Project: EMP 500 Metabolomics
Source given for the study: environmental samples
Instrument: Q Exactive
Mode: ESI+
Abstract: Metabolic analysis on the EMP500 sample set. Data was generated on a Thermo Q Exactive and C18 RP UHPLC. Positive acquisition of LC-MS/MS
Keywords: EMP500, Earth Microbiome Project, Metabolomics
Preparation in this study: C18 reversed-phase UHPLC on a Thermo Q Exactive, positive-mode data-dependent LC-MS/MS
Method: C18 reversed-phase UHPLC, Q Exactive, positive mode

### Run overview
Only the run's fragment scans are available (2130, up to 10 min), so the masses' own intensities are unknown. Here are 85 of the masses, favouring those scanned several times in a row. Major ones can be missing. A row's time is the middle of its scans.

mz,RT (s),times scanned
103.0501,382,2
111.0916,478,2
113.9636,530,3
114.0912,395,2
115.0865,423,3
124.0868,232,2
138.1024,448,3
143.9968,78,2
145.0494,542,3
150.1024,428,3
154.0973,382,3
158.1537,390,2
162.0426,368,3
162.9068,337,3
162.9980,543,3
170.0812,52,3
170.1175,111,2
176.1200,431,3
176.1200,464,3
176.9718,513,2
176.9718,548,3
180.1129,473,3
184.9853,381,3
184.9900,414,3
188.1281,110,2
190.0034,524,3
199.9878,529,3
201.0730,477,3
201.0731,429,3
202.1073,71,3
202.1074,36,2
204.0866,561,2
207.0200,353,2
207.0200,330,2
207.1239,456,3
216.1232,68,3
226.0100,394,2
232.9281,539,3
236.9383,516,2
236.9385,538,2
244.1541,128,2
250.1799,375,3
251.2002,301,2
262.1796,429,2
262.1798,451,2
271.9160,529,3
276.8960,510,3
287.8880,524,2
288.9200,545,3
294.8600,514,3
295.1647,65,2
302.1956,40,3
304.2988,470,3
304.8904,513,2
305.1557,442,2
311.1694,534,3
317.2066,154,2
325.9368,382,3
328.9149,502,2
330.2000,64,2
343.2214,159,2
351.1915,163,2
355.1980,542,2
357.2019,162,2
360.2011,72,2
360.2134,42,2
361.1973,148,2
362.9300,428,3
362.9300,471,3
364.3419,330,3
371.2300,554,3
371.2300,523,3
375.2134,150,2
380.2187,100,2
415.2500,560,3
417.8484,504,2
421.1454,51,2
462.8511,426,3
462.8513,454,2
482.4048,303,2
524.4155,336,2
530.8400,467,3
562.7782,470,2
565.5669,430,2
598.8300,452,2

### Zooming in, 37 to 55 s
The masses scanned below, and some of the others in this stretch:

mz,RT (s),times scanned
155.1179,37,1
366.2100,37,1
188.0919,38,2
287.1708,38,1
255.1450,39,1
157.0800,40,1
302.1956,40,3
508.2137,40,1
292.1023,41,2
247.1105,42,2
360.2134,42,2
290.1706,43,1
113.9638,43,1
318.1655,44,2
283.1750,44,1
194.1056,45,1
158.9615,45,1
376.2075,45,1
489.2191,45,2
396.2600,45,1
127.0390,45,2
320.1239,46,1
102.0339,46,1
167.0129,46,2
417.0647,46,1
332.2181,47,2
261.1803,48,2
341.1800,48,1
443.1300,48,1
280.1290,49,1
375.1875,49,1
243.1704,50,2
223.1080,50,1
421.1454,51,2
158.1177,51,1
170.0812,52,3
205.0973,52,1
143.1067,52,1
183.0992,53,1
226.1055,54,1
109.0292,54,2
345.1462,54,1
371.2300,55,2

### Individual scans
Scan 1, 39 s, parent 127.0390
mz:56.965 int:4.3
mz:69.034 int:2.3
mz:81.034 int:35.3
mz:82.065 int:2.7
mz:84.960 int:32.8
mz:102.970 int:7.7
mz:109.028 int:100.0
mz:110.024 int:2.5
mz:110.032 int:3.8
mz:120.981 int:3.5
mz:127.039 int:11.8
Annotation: Ion formula C6H7O3+; adduct and structure open. Confidence 1.00.

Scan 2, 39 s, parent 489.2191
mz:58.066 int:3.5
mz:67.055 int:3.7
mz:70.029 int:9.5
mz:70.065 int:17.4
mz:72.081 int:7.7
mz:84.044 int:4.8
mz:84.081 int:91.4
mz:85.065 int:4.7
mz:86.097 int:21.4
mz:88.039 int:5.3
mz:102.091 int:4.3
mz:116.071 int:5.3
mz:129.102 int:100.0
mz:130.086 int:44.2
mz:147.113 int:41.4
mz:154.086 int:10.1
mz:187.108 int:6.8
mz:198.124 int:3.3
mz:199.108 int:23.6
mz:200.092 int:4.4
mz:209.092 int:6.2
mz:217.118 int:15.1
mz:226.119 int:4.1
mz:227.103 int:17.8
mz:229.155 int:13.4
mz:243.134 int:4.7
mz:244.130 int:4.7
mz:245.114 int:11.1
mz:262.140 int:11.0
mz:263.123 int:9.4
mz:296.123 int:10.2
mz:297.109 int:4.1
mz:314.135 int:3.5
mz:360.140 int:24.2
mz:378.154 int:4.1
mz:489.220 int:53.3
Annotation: By mass alone: 147.113 C6H15N2O2+, 130.086 C6H12NO2+, 129.102 C6H13N2O+, 86.097 C5H12N+, 84.081 C5H10N+. Formula candidates: C20H33N4O10+, score 0.16.

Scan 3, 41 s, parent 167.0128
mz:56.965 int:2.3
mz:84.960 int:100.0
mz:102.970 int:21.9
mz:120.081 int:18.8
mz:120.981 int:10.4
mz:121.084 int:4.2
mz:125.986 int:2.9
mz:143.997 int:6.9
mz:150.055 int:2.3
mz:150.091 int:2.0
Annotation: Reads as calcium adduct ion (CaC5H7N2O2+). Confidence 0.86.

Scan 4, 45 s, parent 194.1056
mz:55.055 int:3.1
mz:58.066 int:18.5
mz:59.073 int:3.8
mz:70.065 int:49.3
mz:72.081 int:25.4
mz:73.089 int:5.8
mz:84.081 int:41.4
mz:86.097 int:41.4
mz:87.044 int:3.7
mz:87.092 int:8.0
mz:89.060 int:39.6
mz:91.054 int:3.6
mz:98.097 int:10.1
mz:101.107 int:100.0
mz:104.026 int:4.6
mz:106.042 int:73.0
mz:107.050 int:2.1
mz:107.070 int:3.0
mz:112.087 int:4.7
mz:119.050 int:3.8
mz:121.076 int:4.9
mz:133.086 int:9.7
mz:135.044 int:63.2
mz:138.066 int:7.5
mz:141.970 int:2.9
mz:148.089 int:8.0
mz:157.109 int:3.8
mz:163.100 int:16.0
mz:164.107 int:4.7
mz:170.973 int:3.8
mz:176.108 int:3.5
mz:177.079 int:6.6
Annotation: By mass alone: 101.107 C5H13N2+, 86.097 C5H12N+, 84.081 C5H10N+, 72.081 C4H10N+, 70.065 C4H8N+.

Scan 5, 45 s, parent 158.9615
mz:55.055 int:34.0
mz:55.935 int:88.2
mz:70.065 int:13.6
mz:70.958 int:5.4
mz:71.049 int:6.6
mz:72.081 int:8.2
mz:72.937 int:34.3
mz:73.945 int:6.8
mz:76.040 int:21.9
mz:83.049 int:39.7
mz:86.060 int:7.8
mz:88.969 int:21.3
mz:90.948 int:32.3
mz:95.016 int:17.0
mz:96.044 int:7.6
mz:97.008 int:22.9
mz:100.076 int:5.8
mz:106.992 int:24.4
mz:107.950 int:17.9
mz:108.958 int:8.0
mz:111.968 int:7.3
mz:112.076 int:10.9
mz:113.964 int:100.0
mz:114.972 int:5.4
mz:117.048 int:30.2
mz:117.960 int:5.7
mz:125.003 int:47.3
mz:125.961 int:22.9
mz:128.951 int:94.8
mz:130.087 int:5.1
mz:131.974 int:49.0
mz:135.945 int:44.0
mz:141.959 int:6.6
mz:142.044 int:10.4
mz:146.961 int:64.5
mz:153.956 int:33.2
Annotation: Reads as salt cluster ion. Confidence 0.80.

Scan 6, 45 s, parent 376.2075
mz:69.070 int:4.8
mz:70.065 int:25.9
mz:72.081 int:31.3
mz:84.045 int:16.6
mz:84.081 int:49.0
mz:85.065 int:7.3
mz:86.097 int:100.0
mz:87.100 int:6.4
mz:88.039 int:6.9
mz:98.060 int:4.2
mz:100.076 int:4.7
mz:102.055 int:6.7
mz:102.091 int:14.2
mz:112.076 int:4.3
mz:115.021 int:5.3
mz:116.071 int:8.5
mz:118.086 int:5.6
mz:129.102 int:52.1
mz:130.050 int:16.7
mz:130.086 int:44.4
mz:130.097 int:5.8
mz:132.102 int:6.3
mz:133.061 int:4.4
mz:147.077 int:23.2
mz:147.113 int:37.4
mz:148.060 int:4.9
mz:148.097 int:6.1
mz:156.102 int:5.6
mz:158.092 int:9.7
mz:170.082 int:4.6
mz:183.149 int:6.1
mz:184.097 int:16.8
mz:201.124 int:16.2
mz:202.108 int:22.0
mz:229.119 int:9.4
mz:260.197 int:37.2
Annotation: By mass alone: 147.113 C6H15N2O2+, 130.086 C6H12NO2+, 86.097 C5H12N+, 84.081 C5H10N+, 72.081 C4H10N+. Formula candidates: C16H30N3O7+, score 0.34.

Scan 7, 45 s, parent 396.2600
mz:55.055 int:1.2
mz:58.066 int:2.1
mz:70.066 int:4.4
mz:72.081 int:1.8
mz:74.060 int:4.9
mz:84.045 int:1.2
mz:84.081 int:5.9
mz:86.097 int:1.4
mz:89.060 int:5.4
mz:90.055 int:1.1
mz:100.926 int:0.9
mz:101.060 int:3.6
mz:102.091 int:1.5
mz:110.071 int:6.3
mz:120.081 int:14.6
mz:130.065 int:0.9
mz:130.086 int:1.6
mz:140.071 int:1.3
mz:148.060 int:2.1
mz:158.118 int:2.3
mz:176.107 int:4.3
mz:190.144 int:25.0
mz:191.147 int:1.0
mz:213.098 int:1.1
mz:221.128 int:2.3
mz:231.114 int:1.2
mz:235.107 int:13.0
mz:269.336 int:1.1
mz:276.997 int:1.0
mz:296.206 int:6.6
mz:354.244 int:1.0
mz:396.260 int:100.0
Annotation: By mass alone: 120.081 C8H10N+, 89.060 C4H9O2+, 84.081 C5H10N+, 74.060 C3H8NO+, 70.066 C4H8N+.

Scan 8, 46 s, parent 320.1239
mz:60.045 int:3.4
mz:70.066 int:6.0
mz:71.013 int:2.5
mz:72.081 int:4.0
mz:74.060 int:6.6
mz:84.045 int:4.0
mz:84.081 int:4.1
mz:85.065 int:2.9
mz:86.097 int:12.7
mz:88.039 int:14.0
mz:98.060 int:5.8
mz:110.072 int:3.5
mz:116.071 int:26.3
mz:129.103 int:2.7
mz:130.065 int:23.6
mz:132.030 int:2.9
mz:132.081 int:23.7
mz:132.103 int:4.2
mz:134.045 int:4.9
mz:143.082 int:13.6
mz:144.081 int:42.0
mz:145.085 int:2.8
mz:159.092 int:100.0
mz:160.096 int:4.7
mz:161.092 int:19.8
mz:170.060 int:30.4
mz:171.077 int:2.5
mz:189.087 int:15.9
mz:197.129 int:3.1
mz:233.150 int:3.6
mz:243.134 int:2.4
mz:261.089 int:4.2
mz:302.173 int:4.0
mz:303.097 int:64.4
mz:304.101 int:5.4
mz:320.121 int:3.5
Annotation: Mass differences fit NH3 to 303.097. [M+H]+ of C15H17N3O5; probably Tryptophyl-Aspartate, NC(Cc1c[nH]c2ccccc12)C(=O)NC(CC(=O)O)C(=O)O or a near isomer. Confidence 0.71.

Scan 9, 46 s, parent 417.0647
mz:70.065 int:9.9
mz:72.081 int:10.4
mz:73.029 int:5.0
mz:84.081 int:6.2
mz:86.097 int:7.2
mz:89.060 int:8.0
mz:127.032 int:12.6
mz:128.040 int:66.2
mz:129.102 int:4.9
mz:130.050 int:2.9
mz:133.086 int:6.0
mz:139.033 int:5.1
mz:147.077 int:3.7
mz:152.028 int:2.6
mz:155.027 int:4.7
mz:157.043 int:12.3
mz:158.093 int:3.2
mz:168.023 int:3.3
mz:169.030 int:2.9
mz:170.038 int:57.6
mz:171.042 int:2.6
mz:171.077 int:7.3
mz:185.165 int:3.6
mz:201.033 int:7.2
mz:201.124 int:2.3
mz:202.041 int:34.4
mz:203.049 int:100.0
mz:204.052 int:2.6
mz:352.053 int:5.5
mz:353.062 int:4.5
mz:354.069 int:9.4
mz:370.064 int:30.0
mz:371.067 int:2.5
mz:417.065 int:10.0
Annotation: By mass alone: 89.060 C4H9O2+, 86.097 C5H12N+, 84.081 C5H10N+, 72.081 C4H10N+, 70.065 C4H8N+. Formula candidates: C21H13N4O4S+, score 0.08.

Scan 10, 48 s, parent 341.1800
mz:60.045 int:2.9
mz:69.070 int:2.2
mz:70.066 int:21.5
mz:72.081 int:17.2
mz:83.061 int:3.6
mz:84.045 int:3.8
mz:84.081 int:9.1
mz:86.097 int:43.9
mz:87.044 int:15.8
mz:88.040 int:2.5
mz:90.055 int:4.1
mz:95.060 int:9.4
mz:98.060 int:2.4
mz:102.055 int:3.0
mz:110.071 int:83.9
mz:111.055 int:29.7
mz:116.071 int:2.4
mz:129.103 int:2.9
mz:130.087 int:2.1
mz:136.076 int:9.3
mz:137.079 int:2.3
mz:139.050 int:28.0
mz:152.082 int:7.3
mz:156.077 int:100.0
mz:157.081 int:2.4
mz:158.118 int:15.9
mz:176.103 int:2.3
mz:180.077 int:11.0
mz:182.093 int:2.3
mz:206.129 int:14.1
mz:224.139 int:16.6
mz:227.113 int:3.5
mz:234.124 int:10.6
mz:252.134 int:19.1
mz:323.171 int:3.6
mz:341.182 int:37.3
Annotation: Likely formula C15H24N4O5 ([M+H]+, ion C15H25N4O5+). Confidence 0.88.
Candidates for C15H24N4O5 [M+H]+, with the chance of each: CCC(C)C(NC(=O)C(C)O)C(=O)NC(Cc1cnc[nH]1)C(=O)O (in silico) 0.06 | CC(C)CC(NC(=O)C(C)O)C(=O)NC(Cc1cnc[nH]1)C(=O)O (in silico) 0.06 | not listed 0.88

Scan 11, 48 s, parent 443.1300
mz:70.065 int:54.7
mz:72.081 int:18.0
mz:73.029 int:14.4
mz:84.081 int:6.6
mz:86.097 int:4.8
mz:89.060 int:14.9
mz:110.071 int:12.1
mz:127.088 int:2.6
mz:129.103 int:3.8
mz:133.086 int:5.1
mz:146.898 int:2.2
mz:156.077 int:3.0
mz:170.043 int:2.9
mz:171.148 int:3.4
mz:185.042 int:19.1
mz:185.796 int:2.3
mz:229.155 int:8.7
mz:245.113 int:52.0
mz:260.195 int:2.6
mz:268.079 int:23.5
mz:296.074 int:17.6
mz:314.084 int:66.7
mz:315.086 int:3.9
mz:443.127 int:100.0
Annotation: By mass alone: 110.071 C5H8N3+, 89.060 C4H9O2+, 73.029 C3H5O2+, 72.081 C4H10N+, 70.065 C4H8N+. Formula candidates: C19H19N6O7+, score 0.09.

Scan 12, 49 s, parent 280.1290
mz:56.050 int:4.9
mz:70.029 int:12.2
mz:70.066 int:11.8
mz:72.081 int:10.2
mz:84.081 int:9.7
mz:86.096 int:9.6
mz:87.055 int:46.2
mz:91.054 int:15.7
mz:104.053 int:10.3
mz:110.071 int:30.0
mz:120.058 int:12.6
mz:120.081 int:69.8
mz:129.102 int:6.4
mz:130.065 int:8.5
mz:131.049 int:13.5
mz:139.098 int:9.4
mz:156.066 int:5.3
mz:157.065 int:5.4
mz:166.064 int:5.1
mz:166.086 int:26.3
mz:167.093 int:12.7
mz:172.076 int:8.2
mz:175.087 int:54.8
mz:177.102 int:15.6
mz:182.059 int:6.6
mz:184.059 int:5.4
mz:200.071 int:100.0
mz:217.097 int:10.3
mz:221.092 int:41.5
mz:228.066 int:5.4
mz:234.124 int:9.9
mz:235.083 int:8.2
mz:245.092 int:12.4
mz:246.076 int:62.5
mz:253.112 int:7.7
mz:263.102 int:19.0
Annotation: [M+H]+ of asparaginyl-phenylalanine (C13H17N3O4); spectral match. NC(=O)CC(N)C(=O)NC(Cc1ccccc1)C(=O)O

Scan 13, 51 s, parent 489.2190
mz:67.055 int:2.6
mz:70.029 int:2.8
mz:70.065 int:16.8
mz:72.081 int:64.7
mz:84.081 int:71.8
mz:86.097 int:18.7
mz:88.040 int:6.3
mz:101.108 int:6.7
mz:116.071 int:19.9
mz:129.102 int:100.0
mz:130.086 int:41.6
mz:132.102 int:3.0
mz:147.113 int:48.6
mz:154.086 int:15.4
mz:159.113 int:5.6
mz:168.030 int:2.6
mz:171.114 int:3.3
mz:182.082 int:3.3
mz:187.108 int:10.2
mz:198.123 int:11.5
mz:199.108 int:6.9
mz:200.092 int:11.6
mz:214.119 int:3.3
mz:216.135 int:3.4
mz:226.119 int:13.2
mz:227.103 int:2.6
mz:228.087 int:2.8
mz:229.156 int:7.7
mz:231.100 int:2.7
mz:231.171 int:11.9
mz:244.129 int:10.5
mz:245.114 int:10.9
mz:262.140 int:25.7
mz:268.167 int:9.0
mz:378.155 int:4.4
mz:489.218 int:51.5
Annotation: By mass alone: 147.113 C6H15N2O2+, 130.086 C6H12NO2+, 129.102 C6H13N2O+, 84.081 C5H10N+, 72.081 C4H10N+. Formula candidates: C20H33N4O10+, score 0.18.

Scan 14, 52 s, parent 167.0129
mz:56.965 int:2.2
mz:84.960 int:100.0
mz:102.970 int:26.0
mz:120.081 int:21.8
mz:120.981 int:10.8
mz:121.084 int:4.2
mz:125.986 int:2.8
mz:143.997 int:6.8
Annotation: Reads as calcium adduct ion (CaC5H7N2O2+). Confidence 0.86.

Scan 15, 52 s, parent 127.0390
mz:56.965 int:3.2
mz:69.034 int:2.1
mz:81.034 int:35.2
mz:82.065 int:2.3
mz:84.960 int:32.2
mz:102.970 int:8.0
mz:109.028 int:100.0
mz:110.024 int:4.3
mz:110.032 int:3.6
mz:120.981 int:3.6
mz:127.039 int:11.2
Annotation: Ion formula C6H7O3+; adduct and structure open. Confidence 1.00.

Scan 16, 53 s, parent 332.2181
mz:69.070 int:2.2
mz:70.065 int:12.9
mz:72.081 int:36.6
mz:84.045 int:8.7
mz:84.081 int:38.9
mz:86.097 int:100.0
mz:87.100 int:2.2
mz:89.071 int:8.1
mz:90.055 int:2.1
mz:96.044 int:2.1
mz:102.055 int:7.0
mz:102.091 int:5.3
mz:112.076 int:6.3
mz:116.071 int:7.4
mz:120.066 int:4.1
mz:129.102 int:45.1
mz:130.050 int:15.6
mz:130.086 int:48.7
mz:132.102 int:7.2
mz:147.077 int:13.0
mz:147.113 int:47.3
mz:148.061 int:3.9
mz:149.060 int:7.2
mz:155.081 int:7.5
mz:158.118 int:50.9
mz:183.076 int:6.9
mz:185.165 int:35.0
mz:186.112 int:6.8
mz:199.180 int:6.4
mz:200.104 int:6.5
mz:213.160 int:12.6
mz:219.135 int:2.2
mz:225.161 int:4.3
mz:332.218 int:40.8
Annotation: Likely formula C15H29N3O5 ([M+H]+, ion C15H30N3O5+). Confidence 0.76.

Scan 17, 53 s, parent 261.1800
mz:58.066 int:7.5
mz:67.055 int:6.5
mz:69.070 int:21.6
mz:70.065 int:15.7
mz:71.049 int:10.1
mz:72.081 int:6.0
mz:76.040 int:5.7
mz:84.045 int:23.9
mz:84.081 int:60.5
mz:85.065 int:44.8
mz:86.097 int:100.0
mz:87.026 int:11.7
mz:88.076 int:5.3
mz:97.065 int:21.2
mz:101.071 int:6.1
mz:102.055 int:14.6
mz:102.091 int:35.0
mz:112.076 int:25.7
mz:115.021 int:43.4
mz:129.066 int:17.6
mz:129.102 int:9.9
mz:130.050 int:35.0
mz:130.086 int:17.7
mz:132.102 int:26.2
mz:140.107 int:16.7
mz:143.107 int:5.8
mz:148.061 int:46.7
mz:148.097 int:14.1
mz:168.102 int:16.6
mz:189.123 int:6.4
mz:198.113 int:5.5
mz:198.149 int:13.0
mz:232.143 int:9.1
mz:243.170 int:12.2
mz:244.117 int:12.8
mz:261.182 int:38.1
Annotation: Mass differences fit H2O to 243.170. Ion formula probably C12H25N2O4+. Confidence 0.83.

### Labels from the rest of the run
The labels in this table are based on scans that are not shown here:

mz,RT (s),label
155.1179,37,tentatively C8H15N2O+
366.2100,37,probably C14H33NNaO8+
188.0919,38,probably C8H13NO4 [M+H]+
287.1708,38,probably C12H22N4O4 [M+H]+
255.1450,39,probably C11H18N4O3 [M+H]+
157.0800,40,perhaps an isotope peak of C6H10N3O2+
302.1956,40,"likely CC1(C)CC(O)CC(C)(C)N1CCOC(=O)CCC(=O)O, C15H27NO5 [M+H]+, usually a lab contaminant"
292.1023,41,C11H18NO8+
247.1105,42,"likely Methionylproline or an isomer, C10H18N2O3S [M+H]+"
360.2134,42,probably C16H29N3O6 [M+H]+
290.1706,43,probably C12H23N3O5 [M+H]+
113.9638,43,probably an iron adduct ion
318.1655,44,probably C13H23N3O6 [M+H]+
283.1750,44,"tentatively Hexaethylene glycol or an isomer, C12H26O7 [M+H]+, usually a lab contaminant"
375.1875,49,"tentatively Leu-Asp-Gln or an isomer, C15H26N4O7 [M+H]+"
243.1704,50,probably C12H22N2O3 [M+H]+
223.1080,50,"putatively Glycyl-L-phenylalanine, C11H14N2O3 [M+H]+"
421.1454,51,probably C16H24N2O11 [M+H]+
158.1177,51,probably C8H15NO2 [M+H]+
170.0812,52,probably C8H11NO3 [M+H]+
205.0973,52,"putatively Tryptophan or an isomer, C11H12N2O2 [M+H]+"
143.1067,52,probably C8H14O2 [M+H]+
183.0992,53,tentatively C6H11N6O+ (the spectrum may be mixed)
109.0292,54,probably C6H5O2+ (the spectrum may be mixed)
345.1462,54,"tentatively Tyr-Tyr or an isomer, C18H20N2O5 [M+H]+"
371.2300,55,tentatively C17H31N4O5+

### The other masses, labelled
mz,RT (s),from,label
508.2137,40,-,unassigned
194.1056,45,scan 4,unassigned
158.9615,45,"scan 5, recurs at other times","probably a salt cluster ion (perhaps background, or a peak's tail)"
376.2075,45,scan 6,unassigned
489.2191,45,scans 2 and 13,unassigned
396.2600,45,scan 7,unassigned
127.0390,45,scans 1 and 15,C6H7O3+
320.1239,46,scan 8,"likely Tryptophyl-Aspartate or an isomer, C15H17N3O5 [M+H]+"
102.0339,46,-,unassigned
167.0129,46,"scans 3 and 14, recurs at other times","probably a calcium adduct ion (perhaps background, or a peak's tail)"
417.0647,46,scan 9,unassigned
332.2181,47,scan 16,probably C15H29N3O5 [M+H]+
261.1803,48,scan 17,tentatively C12H25N2O4+
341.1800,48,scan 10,probably C15H24N4O5 [M+H]+
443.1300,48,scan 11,unassigned
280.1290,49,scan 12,"putatively asparaginyl-phenylalanine, C13H17N3O4 [M+H]+"
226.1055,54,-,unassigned